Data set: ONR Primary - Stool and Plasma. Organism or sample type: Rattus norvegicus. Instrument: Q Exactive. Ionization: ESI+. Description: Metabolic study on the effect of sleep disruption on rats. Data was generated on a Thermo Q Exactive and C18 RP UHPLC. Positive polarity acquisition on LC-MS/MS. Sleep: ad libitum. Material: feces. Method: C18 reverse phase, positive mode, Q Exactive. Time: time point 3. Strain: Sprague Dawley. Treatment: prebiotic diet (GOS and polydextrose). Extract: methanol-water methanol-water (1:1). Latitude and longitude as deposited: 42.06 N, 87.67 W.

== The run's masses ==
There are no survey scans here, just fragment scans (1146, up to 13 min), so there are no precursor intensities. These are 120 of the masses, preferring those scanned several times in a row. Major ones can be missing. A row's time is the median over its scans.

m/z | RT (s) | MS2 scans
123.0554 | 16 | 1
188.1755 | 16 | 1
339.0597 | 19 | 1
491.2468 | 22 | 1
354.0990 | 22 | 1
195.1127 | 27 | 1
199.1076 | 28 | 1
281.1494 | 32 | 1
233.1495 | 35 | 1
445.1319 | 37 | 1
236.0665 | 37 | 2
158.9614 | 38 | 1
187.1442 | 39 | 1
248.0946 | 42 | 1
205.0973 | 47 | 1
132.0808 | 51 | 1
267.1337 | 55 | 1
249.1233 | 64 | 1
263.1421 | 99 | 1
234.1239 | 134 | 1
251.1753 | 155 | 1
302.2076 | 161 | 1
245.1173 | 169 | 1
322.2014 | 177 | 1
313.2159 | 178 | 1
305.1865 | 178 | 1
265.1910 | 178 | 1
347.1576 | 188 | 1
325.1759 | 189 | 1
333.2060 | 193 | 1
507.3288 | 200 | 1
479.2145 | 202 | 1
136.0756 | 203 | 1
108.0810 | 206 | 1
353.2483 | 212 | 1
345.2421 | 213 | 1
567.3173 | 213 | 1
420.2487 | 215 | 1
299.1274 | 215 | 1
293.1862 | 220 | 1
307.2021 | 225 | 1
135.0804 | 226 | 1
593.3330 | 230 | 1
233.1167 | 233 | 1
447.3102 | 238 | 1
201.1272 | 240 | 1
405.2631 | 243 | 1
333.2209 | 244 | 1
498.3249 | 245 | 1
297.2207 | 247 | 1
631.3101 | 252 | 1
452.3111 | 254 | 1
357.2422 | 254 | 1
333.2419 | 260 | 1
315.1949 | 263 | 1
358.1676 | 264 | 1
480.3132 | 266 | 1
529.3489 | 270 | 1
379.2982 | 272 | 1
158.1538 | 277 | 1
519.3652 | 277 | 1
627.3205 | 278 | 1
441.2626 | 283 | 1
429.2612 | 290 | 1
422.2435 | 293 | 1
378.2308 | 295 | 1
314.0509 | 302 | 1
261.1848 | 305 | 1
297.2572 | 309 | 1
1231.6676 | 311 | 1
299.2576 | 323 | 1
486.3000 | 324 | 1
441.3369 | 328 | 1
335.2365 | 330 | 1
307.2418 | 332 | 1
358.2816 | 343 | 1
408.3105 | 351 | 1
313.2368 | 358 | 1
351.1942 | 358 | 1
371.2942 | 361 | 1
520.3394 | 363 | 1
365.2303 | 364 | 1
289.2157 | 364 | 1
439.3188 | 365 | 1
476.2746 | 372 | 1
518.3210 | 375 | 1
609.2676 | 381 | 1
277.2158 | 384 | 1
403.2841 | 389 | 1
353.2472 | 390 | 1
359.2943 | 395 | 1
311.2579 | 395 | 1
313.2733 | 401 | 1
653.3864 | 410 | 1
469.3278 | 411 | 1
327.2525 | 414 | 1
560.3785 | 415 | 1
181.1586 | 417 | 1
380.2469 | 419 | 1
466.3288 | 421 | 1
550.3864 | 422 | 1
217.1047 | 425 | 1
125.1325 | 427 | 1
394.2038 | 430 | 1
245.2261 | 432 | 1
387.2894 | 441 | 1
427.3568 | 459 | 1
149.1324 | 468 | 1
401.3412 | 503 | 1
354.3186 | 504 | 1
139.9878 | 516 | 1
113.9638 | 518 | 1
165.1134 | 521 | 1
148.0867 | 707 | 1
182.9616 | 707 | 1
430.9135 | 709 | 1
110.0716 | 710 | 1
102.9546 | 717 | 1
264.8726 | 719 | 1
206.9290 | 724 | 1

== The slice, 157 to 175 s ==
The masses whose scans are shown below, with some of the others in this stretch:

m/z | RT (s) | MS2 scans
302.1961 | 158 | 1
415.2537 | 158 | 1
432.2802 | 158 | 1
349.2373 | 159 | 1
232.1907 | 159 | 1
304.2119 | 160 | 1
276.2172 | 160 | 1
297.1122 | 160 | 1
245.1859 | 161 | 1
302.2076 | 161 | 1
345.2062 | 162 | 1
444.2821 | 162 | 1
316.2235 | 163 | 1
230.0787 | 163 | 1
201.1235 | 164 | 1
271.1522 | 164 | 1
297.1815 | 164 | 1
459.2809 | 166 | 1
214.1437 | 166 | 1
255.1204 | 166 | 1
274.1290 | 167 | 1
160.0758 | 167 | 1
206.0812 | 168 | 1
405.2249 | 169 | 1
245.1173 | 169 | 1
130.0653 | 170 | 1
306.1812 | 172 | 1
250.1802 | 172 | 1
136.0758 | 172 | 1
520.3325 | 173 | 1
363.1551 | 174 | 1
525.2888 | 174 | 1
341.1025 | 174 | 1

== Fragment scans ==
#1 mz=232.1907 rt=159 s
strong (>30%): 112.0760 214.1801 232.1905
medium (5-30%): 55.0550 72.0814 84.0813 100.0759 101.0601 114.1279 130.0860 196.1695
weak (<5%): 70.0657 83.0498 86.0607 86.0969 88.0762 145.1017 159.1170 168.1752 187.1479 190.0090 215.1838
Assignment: Likely formula C12H25NO3 ([M+H]+, ion C12H26NO3+). Estimated probability 0.98.
Peaks: 55.0550 C4H7+ loss of C8H19NO3 | 70.0657 C4H8N+ loss of C8H18O3 | 72.0814 C4H10N+ loss of C8H16O3 | 83.0498 C5H7O+ | 84.0813 C5H10N+ loss of C7H16O3 | 86.0607 C4H8NO+ loss of C8H18O2 | 86.0969 C5H12N+ loss of C7H14O3 | 88.0762 C4H10NO+ loss of C8H16O2 | 100.0759 C5H10NO+ loss of C7H16O2 | 101.0601 C5H9O2+ loss of C7H17NO | 112.0760 C6H10NO+ | 114.1279 C7H16N+ loss of C5H10O3 | 130.0860 C6H12NO2+ loss of C6H14O | 168.1752 C11H22N+ loss of CH2O2 + H2O | 196.1695 C12H22NO+ loss of 2 H2O | 214.1801 C12H24NO2+ loss of H2O | 232.1905 precursor

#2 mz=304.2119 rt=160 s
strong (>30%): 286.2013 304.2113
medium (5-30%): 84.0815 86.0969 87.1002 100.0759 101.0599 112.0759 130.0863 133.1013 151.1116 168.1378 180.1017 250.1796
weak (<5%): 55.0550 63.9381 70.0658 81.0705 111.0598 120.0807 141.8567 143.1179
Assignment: Likely formula C15H29NO5 ([M+H]+, ion C15H30NO5+). Estimated probability 0.96.
Peaks: 55.0550 C4H7+ | 70.0658 C4H8N+ | 81.0705 C6H9+ | 84.0815 C5H10N+ | 86.0969 C5H12N+ | 100.0759 C5H10NO+ | 101.0599 C5H9O2+ | 112.0759 C6H10NO+ loss of C9H20O4 | 120.0807 C8H10N+ | 130.0863 C6H12NO2+ loss of C9H18O3 | 133.1013 C10H13+ | 151.1116 C10H15O+ | 168.1378 C10H18NO+ loss of C5H12O4 | 250.1796 C15H24NO2+ loss of 3 H2O | 286.2013 C15H28NO4+ loss of H2O | 304.2113 precursor

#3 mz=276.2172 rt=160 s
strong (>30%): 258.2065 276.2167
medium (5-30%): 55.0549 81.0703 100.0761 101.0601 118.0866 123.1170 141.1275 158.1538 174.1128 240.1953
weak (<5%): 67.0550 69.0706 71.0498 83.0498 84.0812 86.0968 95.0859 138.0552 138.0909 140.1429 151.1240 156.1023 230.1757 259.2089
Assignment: Likely formula C14H29NO4 ([M+H]+, ion C14H30NO4+). Estimated probability 0.95.
Peaks: 55.0549 C4H7+ | 67.0550 C5H7+ | 69.0706 C5H9+ | 71.0498 C4H7O+ | 81.0703 C6H9+ | 83.0498 C5H7O+ | 84.0812 C5H10N+ loss of C9H20O4 | 86.0968 C5H12N+ loss of C9H18O4 | 95.0859 C7H11+ | 100.0761 C5H10NO+ loss of C9H20O3 | 101.0601 C5H9O2+ loss of C9H21NO2 | 118.0866 C5H12NO2+ loss of C9H18O2 | 123.1170 C9H15+ | 138.0909 C8H12NO+ | 140.1429 C9H18N+ loss of C5H12O4 | 141.1275 C9H17O+ loss of C5H13NO3 | 158.1538 C9H20NO+ loss of C5H10O3 | 174.1128 C8H16NO3+ loss of C6H14O | 230.1757 C12H24NO3+ loss of C2H6O | 240.1953 C14H26NO2+ loss of 2 H2O | 258.2065 C14H28NO3+ loss of H2O | 276.2167 precursor

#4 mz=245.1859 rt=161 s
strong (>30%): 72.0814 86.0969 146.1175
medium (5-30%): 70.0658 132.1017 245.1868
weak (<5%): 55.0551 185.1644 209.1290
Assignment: Likely formula C12H24N2O3 ([M+H]+, ion C12H25N2O3+). Estimated probability 1.00. Class: Carboxylic acids and derivatives.
Peaks: 55.0551 C4H7+ loss of C8H18N2O3 | 70.0658 C4H8N+ loss of C8H17NO3 | 72.0814 C4H10N+ loss of C8H15NO3 | 86.0969 C5H12N+ loss of C7H13NO3 | 132.1017 C6H14NO2+ loss of C6H11NO | 146.1175 C7H16NO2+ loss of C5H9NO | 185.1644 C10H21N2O+ loss of C2H4O2 | 245.1868 precursor

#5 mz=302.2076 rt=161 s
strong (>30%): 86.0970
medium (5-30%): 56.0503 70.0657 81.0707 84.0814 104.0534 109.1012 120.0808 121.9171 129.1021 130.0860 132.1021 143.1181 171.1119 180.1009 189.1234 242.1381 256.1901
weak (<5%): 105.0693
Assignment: Likely formula C14H27N3O4 ([M+H]+, ion C14H28N3O4+). Estimated probability 0.95.
Peaks: 56.0503 C3H6N+ | 70.0657 C4H8N+ | 81.0707 C6H9+ | 84.0814 C5H10N+ | 86.0970 C5H12N+ | 105.0693 C8H9+ | 109.1012 C8H13+ loss of C6H15N3O4 | 120.0808 C8H10N+ | 129.1021 C6H13N2O+ loss of C8H15NO3 | 130.0860 C6H12NO2+ loss of C8H16N2O2 | 132.1021 C6H14NO2+ loss of C8H14N2O2 | 143.1181 C7H15N2O+ loss of C7H13NO3 | 189.1234 C8H17N2O3+ loss of C6H11NO | 242.1381 C12H20NO4+ loss of C2H8N2

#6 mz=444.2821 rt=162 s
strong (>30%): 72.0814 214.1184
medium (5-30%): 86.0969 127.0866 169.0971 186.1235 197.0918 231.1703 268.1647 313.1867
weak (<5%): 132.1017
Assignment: Likely formula C20H37N5O6 ([M+H]+, ion C20H38N5O6+). Estimated probability 0.96.
Peaks: 72.0814 C4H10N+ | 86.0969 C5H12N+ | 127.0866 C6H11N2O+ | 132.1017 C6H14NO2+ | 169.0971 C8H13N2O2+ | 186.1235 C8H16N3O2+ | 197.0918 C9H13N2O3+ | 214.1184 C9H16N3O3+ | 231.1703 C11H23N2O3+ | 313.1867 C14H25N4O4+ loss of C6H13NO2

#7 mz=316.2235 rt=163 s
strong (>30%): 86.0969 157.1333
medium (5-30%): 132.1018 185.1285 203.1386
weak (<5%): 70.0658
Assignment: Likely formula C15H29N3O4 ([M+H]+, ion C15H30N3O4+). Estimated probability 0.98.
Ranked candidates for C15H29N3O4 [M+H]+: 0.13 Leu-Ala-Leu, CC(C)CC(N)C(=O)NC(C)C(=O)NC(CC(C)C)C(=O)O | 0.87 none of these
Peaks: 70.0658 C4H8N+ | 86.0969 C5H12N+ | 132.1018 C6H14NO2+ loss of C9H16N2O2 | 157.1333 C8H17N2O+ loss of C7H13NO3 | 185.1285 C9H17N2O2+ loss of C6H13NO2 | 203.1386 C9H19N2O3+ loss of C6H11NO

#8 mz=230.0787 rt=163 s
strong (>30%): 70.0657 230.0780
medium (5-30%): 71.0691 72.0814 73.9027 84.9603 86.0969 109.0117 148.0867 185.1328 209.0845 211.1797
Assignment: Composition C11H13NNaO3+; not identified further. Another ion of the same compound would help confirm this. Estimated probability 0.96.
Peaks: 70.0657 C4H8N+ loss of C7H5NaO3 | 72.0814 C4H10N+ loss of C7H3NaO3 | 230.0780 precursor

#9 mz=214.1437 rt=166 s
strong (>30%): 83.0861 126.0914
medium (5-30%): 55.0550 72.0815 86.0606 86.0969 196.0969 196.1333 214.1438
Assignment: Composition C11H20NO3+; not identified further. Estimated probability 1.00.
Peaks: 55.0550 C4H7+ loss of C7H13NO3 | 72.0815 C4H10N+ loss of C7H10O3 | 83.0861 C6H11+ loss of C5H9NO3 | 86.0606 C4H8NO+ loss of C7H12O2 | 86.0969 C5H12N+ loss of C6H8O3 | 126.0914 C7H12NO+ loss of C4H8O2 | 196.1333 C11H18NO2+ loss of H2O | 214.1438 precursor

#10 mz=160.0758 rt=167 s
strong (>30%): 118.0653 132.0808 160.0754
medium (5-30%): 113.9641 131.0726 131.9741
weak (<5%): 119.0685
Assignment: Composition C10H10NO+; not identified further. Estimated probability 1.00. Class: Indoles and derivatives. Possibly formed in the source.
Peaks: 118.0653 C8H8N+ loss of C2H2O | 132.0808 C9H10N+ loss of CO | 160.0754 precursor

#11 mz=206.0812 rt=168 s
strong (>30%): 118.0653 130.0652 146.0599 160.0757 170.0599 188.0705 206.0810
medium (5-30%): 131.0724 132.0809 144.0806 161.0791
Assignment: Level 2: Indolelactic acid | C11H11NO3 | [M+H]+ | O=C(O)C(O)Cc1c[nH]c2ccccc12. Class: Indoles and derivatives.
Peaks: 118.0653 C8H8N+ (piece *c1c[nH]c2ccccc12) | 130.0652 C9H8N+ indolylmethyl (quinolinium) | 132.0809 C9H10N+ (piece *Cc1c[nH]c2ccccc12) | 144.0806 C10H10N+ loss of CH2O3 | 146.0599 C9H8NO+ loss of C2H4O2 | 160.0757 C10H10NO+ loss of CH2O2 | 170.0599 C11H8NO+ loss of 2 H2O | 188.0705 C11H10NO2+ loss of H2O | 206.0810 precursor

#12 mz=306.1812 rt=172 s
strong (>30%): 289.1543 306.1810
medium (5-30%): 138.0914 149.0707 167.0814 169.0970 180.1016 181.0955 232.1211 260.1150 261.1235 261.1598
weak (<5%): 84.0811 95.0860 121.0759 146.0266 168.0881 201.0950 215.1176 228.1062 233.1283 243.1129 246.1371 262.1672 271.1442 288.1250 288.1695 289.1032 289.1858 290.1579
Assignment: Ion formula probably C16H24N3O3+. Estimated probability 0.86.
Peaks: 84.0811 C5H10N+ | 95.0860 C7H11+ | 121.0759 C7H9N2+ loss of C9H15NO3 | 138.0914 C8H12NO+ loss of C8H12N2O2 | 149.0707 C8H9N2O+ loss of C8H15NO2 | 167.0814 C8H11N2O2+ loss of C8H13NO | 169.0970 C8H13N2O2+ loss of C8H11NO | 180.1016 C10H14NO2+ loss of C6H10N2O | 215.1176 C13H15N2O+ loss of C3H9NO2 | 232.1211 C13H16N2O2+• | 233.1283 C13H17N2O2+ loss of C3H7NO | 243.1129 C14H15N2O2+ | 260.1150 C14H16N2O3+• | 261.1235 C14H17N2O3+ loss of C2H7N | 261.1598 C15H21N2O2+ loss of CH3NO | 271.1442 C16H19N2O2+ loss of H2O + NH3 | 289.1543 C16H21N2O3+ loss of NH3 | 306.1810 precursor

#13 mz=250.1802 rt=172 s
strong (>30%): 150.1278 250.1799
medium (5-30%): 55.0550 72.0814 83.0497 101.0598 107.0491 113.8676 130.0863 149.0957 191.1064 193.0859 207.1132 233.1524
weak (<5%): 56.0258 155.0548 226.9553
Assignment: Composition C15H24NO2+; not identified further. Estimated probability 1.00.
Peaks: 55.0550 C4H7+ loss of C11H17NO2 | 72.0814 C4H10N+ loss of C11H14O2 | 83.0497 C5H7O+ loss of C10H17NO | 101.0598 C5H9O2+ loss of C10H15N | 107.0491 C7H7O+ loss of C8H17NO | 130.0863 C6H12NO2+ loss of C9H12 | 149.0957 C10H13O+ loss of C5H11NO | 150.1278 C10H16N+ loss of C5H8O2 | 191.1064 C12H15O2+ loss of C3H9N | 250.1799 precursor

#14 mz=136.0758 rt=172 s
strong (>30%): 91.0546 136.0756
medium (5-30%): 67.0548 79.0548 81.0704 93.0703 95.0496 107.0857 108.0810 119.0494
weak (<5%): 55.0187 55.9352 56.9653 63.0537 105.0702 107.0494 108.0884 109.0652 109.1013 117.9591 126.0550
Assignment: Composition C8H10NO+; not identified further. Possibly formed in the source. Estimated probability 1.00.
Peaks: 55.0187 C3H3O+ loss of C5H7N | 67.0548 C5H7+ loss of C3H3NO | 79.0548 C6H7+ loss of C2H3NO | 81.0704 C6H9+ loss of C2HNO | 91.0546 C7H7+ loss of CH3NO | 93.0703 C7H9+ loss of HNCO | 95.0496 C6H7O+ loss of C2H3N | 107.0494 C7H7O+ loss of CH3N | 108.0810 C7H10N+ loss of CO | 109.0652 C7H9O+ loss of HCN | 119.0494 C8H7O+ loss of NH3 | 136.0756 precursor

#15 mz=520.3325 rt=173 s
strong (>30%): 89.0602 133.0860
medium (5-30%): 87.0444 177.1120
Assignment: C22H46O12, seen as [M+NH4]+. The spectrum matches undecaethylene glycol, OCCOCCOCCOCCOCCOCCOCCOCCOCCOCCOCCO (MSI level 2). Isomers are not excluded. Class: Organic oxygen compounds / Organooxygen compounds.
Peaks: 87.0444 C4H7O2+ | 89.0602 C4H9O2+ (piece *CCOCCO) | 133.0860 C6H13O3+ (piece *CCOCCOCCO) | 177.1120 C8H17O4+ (piece *CCOCCOCCOCCO)

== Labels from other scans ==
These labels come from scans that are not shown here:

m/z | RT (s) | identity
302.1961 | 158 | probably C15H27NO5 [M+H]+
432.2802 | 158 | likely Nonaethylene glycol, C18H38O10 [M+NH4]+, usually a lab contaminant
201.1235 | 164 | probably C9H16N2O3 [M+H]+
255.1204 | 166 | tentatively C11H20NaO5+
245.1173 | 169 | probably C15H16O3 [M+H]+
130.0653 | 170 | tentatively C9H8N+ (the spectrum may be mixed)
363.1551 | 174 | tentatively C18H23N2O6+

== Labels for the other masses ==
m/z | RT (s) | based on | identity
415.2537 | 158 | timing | probably [M+H]+ of the molecule that gives 432.2802 (likely Nonaethylene glycol), usually a lab contaminant
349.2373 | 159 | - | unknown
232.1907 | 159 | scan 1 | probably C12H25NO3 [M+H]+
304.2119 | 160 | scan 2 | probably C15H29NO5 [M+H]+
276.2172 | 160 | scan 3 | probably C14H29NO4 [M+H]+
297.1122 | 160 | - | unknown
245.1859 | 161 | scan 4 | probably C12H24N2O3 [M+H]+
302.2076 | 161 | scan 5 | probably C14H27N3O4 [M+H]+
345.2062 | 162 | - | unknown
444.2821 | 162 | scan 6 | probably C20H37N5O6 [M+H]+
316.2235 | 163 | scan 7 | probably C15H29N3O4 [M+H]+
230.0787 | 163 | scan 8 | probably C11H13NNaO3+
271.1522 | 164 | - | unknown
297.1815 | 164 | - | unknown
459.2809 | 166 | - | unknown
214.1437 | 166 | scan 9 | C11H20NO3+
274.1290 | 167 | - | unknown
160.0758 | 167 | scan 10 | C10H10NO+
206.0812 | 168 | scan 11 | putatively Indolelactic acid, C11H11NO3 [M+H]+
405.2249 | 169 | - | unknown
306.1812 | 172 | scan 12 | tentatively C16H24N3O3+
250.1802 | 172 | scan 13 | C15H24NO2+
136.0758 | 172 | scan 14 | C8H10NO+
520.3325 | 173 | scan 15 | putatively undecaethylene glycol, C22H46O12 [M+NH4]+, usually a lab contaminant
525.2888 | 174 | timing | probably [M+Na]+ of the molecule that gives 520.3325 (putatively undecaethylene glycol), usually a lab contaminant
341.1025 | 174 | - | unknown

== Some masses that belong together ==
- At 158 s, 2 masses probably come from one molecule, likely Nonaethylene glycol (C18H38O10), usually a lab contaminant: 432.2802 [M+NH4]+ and 415.2537 [M+H]+.
- At 173 s, 2 masses probably come from one molecule, putatively undecaethylene glycol (C22H46O12), usually a lab contaminant: 520.3325 [M+NH4]+ and 525.2888 [M+Na]+.